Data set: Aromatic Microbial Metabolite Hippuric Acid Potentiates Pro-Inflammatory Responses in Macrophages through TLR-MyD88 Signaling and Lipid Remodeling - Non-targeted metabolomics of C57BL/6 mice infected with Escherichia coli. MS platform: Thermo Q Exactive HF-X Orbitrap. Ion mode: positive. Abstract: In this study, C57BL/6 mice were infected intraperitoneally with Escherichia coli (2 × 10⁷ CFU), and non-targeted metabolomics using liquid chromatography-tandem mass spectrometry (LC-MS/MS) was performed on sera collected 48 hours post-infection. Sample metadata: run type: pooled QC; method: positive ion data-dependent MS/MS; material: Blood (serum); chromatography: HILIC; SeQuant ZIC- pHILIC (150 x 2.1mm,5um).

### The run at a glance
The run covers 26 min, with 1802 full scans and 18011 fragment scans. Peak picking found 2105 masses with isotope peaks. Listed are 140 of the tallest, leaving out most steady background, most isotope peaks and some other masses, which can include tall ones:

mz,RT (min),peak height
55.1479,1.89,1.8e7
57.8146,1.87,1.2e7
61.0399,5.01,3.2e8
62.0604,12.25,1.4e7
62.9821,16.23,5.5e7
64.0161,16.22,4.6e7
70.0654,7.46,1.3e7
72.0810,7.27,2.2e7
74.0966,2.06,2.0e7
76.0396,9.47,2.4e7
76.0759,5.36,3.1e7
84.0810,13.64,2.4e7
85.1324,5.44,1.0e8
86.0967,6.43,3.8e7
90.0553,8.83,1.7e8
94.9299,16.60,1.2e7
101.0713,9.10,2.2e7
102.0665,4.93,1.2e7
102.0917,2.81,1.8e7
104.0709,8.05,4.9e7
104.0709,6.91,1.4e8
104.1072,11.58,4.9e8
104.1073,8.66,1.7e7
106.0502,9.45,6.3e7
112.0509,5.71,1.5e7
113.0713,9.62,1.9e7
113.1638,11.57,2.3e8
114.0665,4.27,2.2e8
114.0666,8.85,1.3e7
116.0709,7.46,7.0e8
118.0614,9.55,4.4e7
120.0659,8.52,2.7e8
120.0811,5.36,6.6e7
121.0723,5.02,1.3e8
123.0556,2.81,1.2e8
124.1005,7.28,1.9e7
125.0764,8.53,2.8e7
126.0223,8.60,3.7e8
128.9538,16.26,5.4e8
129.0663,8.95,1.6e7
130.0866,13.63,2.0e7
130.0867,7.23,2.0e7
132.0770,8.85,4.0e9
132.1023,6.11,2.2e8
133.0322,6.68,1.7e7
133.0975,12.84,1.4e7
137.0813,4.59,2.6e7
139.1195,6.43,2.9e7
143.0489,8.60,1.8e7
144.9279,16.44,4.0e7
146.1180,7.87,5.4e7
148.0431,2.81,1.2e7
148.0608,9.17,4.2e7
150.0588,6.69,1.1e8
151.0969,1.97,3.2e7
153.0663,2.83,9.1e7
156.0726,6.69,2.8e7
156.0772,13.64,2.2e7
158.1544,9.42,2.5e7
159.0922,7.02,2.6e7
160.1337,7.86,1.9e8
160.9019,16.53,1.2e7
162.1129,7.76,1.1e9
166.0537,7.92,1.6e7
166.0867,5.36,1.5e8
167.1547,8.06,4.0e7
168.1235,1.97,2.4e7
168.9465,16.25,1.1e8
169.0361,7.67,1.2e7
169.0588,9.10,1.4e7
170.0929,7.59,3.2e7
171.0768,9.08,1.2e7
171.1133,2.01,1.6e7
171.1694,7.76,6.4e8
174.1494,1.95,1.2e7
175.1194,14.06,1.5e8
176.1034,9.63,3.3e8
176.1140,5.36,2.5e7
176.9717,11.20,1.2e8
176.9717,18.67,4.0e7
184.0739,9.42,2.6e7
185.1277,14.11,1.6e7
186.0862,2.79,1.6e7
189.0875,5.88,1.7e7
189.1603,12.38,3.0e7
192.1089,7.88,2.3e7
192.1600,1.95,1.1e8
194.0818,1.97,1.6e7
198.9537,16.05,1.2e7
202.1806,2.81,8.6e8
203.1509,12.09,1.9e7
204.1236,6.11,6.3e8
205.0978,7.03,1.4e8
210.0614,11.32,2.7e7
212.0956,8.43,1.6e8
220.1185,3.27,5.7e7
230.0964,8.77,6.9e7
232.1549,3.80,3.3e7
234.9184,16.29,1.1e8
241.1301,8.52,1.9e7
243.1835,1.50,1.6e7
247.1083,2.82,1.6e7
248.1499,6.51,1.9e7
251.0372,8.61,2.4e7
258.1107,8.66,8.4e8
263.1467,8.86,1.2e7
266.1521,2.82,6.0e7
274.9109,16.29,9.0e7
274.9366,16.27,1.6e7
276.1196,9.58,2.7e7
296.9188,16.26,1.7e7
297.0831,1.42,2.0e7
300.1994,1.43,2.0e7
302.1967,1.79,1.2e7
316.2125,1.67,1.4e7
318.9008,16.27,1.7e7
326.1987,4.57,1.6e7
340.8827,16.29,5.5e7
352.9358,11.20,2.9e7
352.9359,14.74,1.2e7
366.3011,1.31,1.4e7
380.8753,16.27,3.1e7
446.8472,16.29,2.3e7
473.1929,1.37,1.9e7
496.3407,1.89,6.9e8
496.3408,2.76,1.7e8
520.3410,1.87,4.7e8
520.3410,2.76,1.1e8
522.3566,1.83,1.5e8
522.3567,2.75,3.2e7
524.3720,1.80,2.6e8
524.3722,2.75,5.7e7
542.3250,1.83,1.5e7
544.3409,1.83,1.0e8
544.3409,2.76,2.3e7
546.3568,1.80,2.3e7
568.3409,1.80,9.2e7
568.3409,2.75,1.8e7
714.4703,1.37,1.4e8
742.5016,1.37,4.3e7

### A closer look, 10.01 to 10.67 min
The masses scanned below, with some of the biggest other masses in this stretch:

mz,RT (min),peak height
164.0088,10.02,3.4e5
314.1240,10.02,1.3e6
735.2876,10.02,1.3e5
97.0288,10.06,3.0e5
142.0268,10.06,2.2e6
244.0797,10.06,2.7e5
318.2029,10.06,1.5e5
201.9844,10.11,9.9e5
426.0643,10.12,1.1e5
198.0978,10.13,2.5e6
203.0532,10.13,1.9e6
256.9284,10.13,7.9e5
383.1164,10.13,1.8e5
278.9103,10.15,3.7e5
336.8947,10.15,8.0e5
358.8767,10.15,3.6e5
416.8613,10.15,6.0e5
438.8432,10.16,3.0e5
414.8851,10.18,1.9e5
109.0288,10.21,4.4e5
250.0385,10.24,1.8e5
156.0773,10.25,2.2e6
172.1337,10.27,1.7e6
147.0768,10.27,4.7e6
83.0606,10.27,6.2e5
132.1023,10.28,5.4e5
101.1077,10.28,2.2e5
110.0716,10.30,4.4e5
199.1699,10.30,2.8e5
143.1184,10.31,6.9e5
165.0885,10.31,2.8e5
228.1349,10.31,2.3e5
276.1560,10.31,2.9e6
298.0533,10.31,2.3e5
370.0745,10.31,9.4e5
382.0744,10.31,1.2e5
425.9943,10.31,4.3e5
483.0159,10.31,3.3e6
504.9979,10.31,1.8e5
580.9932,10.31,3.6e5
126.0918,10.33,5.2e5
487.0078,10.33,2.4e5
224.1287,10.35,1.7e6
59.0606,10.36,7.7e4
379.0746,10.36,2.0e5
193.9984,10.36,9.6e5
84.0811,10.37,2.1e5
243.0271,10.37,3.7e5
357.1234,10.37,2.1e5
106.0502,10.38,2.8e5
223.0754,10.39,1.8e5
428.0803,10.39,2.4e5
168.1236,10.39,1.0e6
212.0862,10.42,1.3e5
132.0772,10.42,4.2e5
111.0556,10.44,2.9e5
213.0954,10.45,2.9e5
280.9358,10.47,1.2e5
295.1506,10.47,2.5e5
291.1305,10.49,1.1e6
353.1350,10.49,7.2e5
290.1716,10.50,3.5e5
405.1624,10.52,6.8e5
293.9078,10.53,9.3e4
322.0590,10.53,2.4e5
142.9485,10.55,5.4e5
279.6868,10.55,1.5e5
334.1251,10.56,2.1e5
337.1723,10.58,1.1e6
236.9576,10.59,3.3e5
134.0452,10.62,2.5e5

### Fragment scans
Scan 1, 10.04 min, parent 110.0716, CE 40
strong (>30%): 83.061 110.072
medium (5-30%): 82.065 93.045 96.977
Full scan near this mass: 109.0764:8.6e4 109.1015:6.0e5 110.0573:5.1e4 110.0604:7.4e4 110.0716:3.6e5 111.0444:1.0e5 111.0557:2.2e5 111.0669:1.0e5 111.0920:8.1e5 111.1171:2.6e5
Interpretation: Tentatively 2,3-Diaminopyridine, Nc1cccnc1N (C5H7N3, [M+H]+). (p = 0.68).
Ranked candidates for C5H7N3 [M+H]+:
- 2,3-Diaminopyridine, Nc1cccnc1N: 68%
- 2,4-diaminopyridine, Nc1ccnc(N)c1: 6%
- other: 26%
Peaks:
- 110.072 = precursor
- 93.045 = C5H5N2+ (loss of NH3)
- 83.061 = C4H7N2+ (loss of HCN)

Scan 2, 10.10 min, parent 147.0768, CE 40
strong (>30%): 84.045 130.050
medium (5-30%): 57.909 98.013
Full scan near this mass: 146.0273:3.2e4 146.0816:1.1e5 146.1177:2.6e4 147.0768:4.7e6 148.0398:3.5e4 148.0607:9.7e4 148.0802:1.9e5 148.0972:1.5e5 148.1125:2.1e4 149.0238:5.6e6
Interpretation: C5H11N2O3+; most likely C5H10N2O3 as [M+H]+. No structure assigned. (p = 0.78). Likely class: Carboxylic acids and derivatives.
Ranked candidates for C5H10N2O3 [M+H]+:
- Glutamine, NC(=O)CCC(N)C(=O)O: 36%
- other: 64%
Peaks:
- 130.050 = C5H8NO3+ (loss of NH3)
- 84.045 = C4H6NO+ (loss of CH5NO2)

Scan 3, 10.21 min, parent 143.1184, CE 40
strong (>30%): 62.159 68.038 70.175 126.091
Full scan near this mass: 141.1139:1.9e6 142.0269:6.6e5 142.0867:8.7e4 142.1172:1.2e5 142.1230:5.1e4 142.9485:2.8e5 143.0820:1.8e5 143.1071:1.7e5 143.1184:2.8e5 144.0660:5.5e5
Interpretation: The ion is C7H15N2O+. A better scan would help confirm this. The spectrum may be mixed.

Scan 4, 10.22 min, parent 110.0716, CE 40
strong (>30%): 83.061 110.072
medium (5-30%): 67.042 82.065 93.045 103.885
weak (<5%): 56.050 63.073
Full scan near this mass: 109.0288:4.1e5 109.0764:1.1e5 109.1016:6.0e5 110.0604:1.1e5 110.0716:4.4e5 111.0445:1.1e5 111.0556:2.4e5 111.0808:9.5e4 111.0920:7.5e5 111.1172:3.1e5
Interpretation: C5H8N3+; most likely C5H7N3 as [M+H]+. No structure assigned. (p = 0.88).
Peaks:
- 110.072 = precursor
- 93.045 = C5H5N2+ (loss of NH3)
- 83.061 = C4H7N2+ (loss of HCN)
- 56.050 = C3H6N+ (loss of C2H2N2)

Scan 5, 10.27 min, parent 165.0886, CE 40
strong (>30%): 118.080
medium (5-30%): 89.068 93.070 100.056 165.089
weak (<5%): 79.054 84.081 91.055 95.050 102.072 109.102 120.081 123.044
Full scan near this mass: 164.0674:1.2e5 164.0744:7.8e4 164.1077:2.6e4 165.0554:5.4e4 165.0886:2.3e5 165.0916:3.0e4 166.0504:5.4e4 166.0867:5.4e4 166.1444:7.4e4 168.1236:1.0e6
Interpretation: Best ion formula, uncertain: C8H14NaO2+. This ion alone may not settle the call. Some main peaks are unassigned, so the spectrum may be mixed.

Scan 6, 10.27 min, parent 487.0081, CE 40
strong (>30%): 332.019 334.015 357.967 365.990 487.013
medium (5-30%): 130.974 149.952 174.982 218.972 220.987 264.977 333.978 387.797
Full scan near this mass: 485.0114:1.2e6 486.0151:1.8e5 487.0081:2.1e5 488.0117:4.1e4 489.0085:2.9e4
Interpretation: Reads as inorganic or metal-containing ion. (p = 0.65)

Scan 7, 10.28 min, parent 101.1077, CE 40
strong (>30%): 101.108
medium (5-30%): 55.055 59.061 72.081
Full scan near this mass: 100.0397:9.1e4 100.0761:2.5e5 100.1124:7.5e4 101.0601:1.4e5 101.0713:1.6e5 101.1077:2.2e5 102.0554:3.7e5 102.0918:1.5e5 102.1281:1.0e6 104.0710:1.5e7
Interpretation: C5H13N2+; most likely C5H12N2 as [M+H]+. No structure assigned. (p = 0.97).
Peaks:
- 101.108 = precursor
- 72.081 = C4H10N+ (loss of CH3N)
- 59.061 = C2H7N2+ (loss of C3H6)
- 55.055 = C4H7+ (loss of CH6N2)

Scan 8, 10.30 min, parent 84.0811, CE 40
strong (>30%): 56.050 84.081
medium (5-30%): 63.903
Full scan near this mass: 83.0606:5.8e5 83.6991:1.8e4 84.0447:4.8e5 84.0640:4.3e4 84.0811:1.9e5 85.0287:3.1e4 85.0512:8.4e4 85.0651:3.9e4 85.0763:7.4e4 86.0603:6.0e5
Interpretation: The ion is C5H10N+. May be an in-source fragment. (p = 0.98).
Peaks:
- 84.081 = precursor
- 56.050 = C3H6N+ (loss of C2H4)

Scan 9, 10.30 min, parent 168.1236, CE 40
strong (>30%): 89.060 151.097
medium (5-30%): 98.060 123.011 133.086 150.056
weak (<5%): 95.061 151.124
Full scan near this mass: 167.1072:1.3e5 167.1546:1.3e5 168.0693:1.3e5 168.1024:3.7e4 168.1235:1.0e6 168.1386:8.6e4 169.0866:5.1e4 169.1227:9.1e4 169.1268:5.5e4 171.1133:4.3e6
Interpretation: The ion is C6H18NO4+. (p = 1.00). Likely class: Organooxygen compounds.
Peaks:
- 151.097 = C6H15O4+ (loss of NH3)
- 133.086 = C6H13O3+ (loss of H2O + NH3)
- 89.060 = C4H9O2+

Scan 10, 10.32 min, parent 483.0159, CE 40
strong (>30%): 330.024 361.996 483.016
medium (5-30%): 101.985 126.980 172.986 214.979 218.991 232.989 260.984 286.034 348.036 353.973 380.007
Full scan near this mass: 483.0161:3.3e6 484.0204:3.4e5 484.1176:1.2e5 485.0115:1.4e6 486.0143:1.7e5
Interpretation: Precursor loses C5H7NO3 to 353.973.

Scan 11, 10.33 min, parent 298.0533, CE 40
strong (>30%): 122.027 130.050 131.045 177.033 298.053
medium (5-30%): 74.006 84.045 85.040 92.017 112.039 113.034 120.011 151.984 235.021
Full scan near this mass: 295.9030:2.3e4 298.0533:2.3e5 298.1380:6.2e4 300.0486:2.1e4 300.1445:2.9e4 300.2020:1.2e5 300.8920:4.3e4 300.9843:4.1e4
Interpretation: Likely Cystinylglycine, NC(CSSCC(N)C(=O)NCC(=O)O)C(=O)O or a close isomer (C8H15N3O5S2, [M+H]+). (p = 0.82). Likely class: Carboxylic acids and derivatives.
Ranked candidates for C8H15N3O5S2 [M+H]+:
- Cystinylglycine, NC(CSSCC(N)C(=O)NCC(=O)O)C(=O)O: 41%
- NCC(=O)NC(CSSCC(N)C(=O)O)C(=O)O: 4%
- other: 55%
Peaks:
- 298.053 = precursor
- 235.021 = C7H11N2O3S2+ (loss of CH5NO2)
- 177.033 = C5H9N2O3S+
- 151.984 = C3H6NO2S2+
- 131.045 = C4H7N2O3+
- 130.050 = C5H8NO3+
- 122.027 = C3H8NO2S+
- 120.011 = C3H6NO2S+
- 113.034 = C4H5N2O2+
- 112.039 = C5H6NO2+
- 92.017 = C2H6NOS+
- 85.040 = C3H5N2O+
- 84.045 = C4H6NO+
- 74.006 = C2H4NS+

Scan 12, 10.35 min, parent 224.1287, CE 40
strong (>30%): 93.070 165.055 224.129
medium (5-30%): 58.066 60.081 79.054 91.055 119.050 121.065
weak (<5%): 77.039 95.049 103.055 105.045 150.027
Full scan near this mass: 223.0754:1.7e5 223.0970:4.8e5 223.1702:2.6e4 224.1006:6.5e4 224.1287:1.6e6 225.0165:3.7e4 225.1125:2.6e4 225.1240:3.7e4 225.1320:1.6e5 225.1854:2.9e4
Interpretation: The ion is C12H18NO3+. (p = 1.00).
Ranked candidates for C12H18NO3 [M]+:
- tyrosine betaine, C[N+](C)(C)C(Cc1ccc(O)cc1)C(=O)O: 10%
- C[N+](C)(C)CC(OC(=O)O)c1ccccc1 (in silico): 5%
- other: 85%
Peaks:
- 224.129 = precursor
- 165.055 = C9H9O3+ (loss of C3H9N)
- 121.065 = C8H9O+
- 119.050 = C8H7O+
- 95.049 = C6H7O+
- 93.070 = C7H9+
- 91.055 = C7H7+
- 79.054 = C6H7+
- 60.081 = C3H10N+
- 58.066 = C3H8N+

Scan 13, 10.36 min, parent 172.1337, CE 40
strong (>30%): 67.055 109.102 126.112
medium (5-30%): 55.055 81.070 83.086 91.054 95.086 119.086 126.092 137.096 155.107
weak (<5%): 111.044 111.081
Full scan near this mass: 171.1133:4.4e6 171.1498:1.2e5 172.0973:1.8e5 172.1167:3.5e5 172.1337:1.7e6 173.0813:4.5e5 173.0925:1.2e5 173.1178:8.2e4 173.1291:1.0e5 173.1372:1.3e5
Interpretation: The ion is C9H18NO2+. (p = 1.00).
Peaks:
- 155.107 = C9H15O2+ (loss of NH3)
- 137.096 = C9H13O+ (loss of H2O + NH3)
- 119.086 = C9H11+ (loss of 2 H2O + NH3)
- 111.081 = C7H11O+ (loss of C2H7NO)
- 109.102 = C8H13+ (loss of CH5NO2)
- 95.086 = C7H11+ (loss of C2H7NO2)
- 91.054 = C7H7+
- 83.086 = C6H11+ (loss of C3H7NO2)
- 81.070 = C6H9+ (loss of C3H9NO2)
- 67.055 = C5H7+
- 55.055 = C4H7+

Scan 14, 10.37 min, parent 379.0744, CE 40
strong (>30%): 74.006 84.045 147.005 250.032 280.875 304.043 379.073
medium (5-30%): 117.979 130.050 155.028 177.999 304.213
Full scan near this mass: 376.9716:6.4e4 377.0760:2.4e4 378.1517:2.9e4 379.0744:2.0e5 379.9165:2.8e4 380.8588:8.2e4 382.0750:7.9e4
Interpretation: Precursor loses C2H5NO2 to 304.043, C5H7NO3 to 250.032. Fragments with one fitting formula: 130.050 C5H8NO3+, 84.045 C4H6NO+. Commonly read as 84.045 (glutamate or glutamine fragment), though other structures fit.

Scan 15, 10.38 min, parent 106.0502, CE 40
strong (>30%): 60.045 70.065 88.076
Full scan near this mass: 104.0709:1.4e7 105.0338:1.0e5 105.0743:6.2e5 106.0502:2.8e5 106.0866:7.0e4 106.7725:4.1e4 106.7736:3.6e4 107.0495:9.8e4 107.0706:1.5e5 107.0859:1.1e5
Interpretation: Likely SERINE, NC(CO)C(=O)O (C3H7NO3, [M+H]+). (p = 0.85). Likely class: Carboxylic acids and derivatives.
Ranked candidates for C3H7NO3 [M+H]+:
- SERINE, NC(CO)C(=O)O: 85%
- other: 15%
Peaks:
- 60.045 = C2H6NO+ (loss of CH2O2)

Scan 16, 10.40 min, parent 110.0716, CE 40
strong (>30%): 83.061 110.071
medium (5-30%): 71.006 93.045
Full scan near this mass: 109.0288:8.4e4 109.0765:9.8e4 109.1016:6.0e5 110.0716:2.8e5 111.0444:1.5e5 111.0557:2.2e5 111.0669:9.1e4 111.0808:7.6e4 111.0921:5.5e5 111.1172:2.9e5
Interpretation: C5H8N3+; most likely C5H7N3 as [M+H]+. No structure assigned. (p = 0.89).
Ranked candidates for C5H7N3 [M+H]+:
- 2,3-Diaminopyridine, Nc1cccnc1N: 40%
- pyrazin-2-ylmethanamine, NCc1cnccn1: 4%
- other: 56%
Peaks:
- 110.071 = precursor
- 93.045 = C5H5N2+ (loss of NH3)
- 83.061 = C4H7N2+ (loss of HCN)

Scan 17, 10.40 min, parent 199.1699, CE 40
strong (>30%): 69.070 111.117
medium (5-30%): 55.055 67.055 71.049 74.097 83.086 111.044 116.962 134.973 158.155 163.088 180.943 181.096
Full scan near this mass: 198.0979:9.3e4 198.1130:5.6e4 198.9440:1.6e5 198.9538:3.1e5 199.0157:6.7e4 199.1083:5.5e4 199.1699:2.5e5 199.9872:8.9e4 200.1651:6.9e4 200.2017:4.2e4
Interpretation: C12H23O2+; most likely C12H22O2 as [M+H]+. No structure assigned. A better scan would help confirm this. (p = 0.84) The spectrum may be mixed.
Peaks:
- 111.117 = C8H15+ (loss of C4H8O2)
- 83.086 = C6H11+
- 71.049 = C4H7O+
- 69.070 = C5H9+
- 67.055 = C5H7+
- 55.055 = C4H7+

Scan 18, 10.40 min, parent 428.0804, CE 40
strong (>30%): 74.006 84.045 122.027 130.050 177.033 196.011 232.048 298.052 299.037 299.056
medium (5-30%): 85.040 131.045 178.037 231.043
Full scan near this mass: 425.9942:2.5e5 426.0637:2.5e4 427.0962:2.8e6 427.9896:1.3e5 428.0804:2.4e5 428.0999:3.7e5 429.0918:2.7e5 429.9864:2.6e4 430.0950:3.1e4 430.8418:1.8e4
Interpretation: Precursor loses C5H7NO3 to 299.037. Fragments with one fitting formula: 130.050 C5H8NO3+, 85.040 C3H5N2O+, 84.045 C4H6NO+. Commonly read as 84.045 (glutamate or glutamine fragment), though other structures fit. The spectrum may be mixed.

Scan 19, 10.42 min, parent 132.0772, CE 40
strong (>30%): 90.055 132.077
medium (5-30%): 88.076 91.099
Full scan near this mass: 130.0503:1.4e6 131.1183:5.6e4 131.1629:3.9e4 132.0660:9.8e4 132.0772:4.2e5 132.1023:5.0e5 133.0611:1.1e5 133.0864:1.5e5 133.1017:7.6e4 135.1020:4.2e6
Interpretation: C4H10N3O2+; most likely C4H9N3O2 as [M+H]+. No structure assigned. (p = 0.83) Likely class: Carboxylic acids and derivatives. The spectrum may be mixed.
Ranked candidates for C4H9N3O2 [M+H]+:
- Creatine, CN(CC(=O)O)C(=N)N: 41%
- 2-carbamimidamidopropanoic acid, CC(NC(=N)N)C(=O)O: 4%
- other: 55%
Peaks:
- 132.077 = precursor
- 90.055 = C3H8NO2+ (loss of CH2N2)

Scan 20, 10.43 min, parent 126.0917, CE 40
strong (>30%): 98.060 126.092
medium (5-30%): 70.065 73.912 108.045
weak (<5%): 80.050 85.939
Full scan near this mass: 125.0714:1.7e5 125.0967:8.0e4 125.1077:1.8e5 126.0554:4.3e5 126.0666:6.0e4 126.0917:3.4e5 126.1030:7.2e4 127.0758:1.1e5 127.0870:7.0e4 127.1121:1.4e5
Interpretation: Best ion formula, uncertain: C7H12NO+. (p = 0.90) The spectrum may be mixed.
Ranked candidates for C7H13NO2 [M+H-H2O]+:
- 1-(3-hydroxypropyl)pyrrolidin-2-one, O=C1CCCN1CCCO: 27%
- other: 73%
Peaks:
- 126.092 = precursor
- 98.060 = C5H8NO+ (loss of C2H4)
- 80.050 = C5H6N+ (loss of C2H6O)
- 70.065 = C4H8N+ (loss of C3H4O)

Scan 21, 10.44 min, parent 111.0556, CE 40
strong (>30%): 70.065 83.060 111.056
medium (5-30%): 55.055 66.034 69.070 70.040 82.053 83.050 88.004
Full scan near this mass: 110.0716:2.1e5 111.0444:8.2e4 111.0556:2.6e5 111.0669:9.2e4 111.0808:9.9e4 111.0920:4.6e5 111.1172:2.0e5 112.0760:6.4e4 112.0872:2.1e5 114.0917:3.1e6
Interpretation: C5H7N2O+; most likely C5H6N2O as [M+H]+. No structure assigned. The spectrum may be mixed.

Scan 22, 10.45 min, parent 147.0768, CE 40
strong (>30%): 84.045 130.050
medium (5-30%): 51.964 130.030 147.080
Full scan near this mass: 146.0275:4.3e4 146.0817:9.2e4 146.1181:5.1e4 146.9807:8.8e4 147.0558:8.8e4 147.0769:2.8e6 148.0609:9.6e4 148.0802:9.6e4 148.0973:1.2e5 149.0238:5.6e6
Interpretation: C5H11N2O3+; most likely C5H10N2O3 as [M+H]+. No structure assigned. (p = 0.78).
Ranked candidates for C5H10N2O3 [M+H]+:
- Glutamine, NC(=O)CCC(N)C(=O)O: 36%
- other: 64%
Peaks:
- 130.050 = C5H8NO3+ (loss of NH3)
- 84.045 = C4H6NO+ (loss of CH5NO2)

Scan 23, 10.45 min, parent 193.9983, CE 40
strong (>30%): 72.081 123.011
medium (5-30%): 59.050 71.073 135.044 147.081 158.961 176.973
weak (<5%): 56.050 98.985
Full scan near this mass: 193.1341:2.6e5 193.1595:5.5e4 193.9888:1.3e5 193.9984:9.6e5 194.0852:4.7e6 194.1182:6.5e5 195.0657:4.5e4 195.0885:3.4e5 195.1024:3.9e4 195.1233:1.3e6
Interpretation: CH10NO6P2+; most likely CH6O6P2 as [M+NH4]+. No structure assigned. The spectrum may be mixed.

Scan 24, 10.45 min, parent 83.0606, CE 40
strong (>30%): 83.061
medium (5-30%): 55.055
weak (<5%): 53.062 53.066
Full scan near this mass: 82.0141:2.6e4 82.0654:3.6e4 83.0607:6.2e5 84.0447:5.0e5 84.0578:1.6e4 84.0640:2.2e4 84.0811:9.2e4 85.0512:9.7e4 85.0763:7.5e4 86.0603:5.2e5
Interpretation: The ion is C4H7N2+.

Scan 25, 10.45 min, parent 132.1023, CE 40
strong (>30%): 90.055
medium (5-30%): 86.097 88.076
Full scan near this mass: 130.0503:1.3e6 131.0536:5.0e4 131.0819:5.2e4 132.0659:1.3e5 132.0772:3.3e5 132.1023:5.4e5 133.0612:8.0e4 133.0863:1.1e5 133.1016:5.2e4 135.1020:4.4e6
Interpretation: C6H14NO2+; most likely C6H13NO2 as [M+H]+. No structure assigned. (p = 0.86).
Ranked candidates for C6H13NO2 [M+H]+:
- propan-2-yl (2S)-2-aminopropanoate, CC(C)OC(=O)C(C)N: 8%
- 2-(propan-2-ylamino)propanoic acid, CC(C)NC(C)C(=O)O: 3%
- other: 89%
Peaks:
- 90.055 = C3H8NO2+ (loss of C3H6)
- 88.076 = C4H10NO+ (loss of C2H4O)
- 86.097 = C5H12N+ (loss of CH2O2)

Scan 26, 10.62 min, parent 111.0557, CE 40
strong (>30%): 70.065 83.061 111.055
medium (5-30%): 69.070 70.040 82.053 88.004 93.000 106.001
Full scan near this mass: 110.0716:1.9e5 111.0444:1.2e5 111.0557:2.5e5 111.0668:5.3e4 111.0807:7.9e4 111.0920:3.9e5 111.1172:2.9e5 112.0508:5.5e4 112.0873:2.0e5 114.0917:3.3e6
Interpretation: C5H7N2O+; most likely C5H6N2O as [M+H]+. No structure assigned. The spectrum may be mixed.

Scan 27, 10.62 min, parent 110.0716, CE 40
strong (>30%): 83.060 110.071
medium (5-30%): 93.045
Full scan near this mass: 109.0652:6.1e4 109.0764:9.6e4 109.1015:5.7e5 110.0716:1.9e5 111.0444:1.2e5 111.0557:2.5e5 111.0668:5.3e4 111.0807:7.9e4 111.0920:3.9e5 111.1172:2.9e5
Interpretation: C5H8N3+; most likely C5H7N3 as [M+H]+. No structure assigned. (p = 0.90).
Peaks:
- 110.071 = precursor
- 93.045 = C5H5N2+ (loss of NH3)
- 83.060 = C4H7N2+ (loss of HCN)

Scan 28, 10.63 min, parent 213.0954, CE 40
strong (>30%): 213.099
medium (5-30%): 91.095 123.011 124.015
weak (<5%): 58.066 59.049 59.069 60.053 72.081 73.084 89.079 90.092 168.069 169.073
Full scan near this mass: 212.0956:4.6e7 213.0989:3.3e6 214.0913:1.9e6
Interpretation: Fragments with one fitting formula: 90.092 C4H12NO+, 59.049 C3H7O+, 58.066 C3H8N+. The spectrum may be mixed.

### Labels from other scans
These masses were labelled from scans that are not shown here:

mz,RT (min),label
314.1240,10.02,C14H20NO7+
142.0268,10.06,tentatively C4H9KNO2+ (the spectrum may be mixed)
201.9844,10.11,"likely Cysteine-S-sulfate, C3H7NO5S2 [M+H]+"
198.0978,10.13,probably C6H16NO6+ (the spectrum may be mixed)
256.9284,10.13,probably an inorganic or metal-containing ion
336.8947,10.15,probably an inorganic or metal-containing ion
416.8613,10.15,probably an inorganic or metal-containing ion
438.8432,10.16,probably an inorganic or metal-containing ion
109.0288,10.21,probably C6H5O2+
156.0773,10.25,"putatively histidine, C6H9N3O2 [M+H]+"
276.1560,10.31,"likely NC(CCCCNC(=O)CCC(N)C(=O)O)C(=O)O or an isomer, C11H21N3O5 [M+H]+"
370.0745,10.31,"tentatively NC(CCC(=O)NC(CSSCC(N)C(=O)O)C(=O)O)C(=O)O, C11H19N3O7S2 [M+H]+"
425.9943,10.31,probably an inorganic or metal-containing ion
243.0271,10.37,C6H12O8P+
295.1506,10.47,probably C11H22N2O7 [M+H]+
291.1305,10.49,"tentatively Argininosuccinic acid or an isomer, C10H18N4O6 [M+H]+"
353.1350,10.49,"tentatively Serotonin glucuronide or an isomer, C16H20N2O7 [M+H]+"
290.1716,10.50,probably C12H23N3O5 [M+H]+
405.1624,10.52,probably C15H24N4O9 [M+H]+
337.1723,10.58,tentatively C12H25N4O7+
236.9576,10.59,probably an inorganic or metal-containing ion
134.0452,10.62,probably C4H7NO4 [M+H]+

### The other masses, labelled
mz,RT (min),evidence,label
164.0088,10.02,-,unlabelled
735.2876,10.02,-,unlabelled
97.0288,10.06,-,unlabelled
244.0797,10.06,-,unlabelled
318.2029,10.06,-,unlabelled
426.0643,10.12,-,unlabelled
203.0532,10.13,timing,probably [M+Na]+ of the molecule that gives 198.0978 (C6H12O6)
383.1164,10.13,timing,probably [2M+Na]+ of the molecule that gives 198.0978 (C6H12O6)
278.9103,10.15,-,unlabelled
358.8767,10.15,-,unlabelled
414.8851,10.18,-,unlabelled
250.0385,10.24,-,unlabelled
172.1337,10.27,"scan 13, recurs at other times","C9H18NO2+ (perhaps background, or a peak's tail)"
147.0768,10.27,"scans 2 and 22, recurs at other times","probably C5H10N2O3 [M+H]+ (perhaps background, or a peak's tail)"
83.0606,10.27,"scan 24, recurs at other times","probably C4H7N2+ (perhaps background, or a peak's tail)"
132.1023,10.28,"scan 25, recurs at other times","probably C6H13NO2 [M+H]+ (perhaps background, or a peak's tail)"
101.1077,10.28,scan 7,probably C5H12N2 [M+H]+
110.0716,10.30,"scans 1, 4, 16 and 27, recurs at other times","tentatively 2,3-Diaminopyridine, C5H7N3 [M+H]+ (perhaps background, or a peak's tail)"
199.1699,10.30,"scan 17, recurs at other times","probably C12H22O2 [M+H]+ (the spectrum may be mixed) (perhaps background, or a peak's tail)"
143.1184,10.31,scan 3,probably C7H15N2O+ (the spectrum may be mixed)
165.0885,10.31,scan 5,tentatively C8H14NaO2+ (the spectrum may be mixed)
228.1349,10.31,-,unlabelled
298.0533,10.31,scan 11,"likely Cystinylglycine or an isomer, C8H15N3O5S2 [M+H]+"
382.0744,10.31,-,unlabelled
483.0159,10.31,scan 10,unlabelled
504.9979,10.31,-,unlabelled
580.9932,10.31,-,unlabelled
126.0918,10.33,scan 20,tentatively C7H12NO+ (the spectrum may be mixed)
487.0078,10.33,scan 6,probably an inorganic or metal-containing ion
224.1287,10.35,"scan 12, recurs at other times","C12H18NO3+ (perhaps background, or a peak's tail)"
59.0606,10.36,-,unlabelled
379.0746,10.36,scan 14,unlabelled
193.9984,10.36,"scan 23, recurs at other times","probably CH6O6P2 [M+NH4]+ (the spectrum may be mixed) (perhaps background, or a peak's tail)"
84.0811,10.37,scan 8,probably C5H10N+
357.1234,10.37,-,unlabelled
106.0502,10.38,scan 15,"likely SERINE, C3H7NO3 [M+H]+"
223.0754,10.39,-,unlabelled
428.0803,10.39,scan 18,unlabelled
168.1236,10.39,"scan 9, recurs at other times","C6H18NO4+ (perhaps background, or a peak's tail)"
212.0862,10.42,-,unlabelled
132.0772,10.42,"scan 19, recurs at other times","probably C4H9N3O2 [M+H]+ (the spectrum may be mixed) (perhaps background, or a peak's tail)"
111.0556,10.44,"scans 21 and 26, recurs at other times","probably C5H6N2O [M+H]+ (the spectrum may be mixed) (perhaps background, or a peak's tail)"
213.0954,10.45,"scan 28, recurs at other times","unlabelled (perhaps background, or a peak's tail)"
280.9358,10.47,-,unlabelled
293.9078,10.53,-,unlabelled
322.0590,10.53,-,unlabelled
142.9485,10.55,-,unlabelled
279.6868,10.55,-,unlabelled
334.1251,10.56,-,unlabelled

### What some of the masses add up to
- At 10.13 min, 3 masses probably come from one molecule, C6H12O6: 198.0978 [M+NH4]+, 203.0532 [M+Na]+ and 383.1164 [2M+Na]+.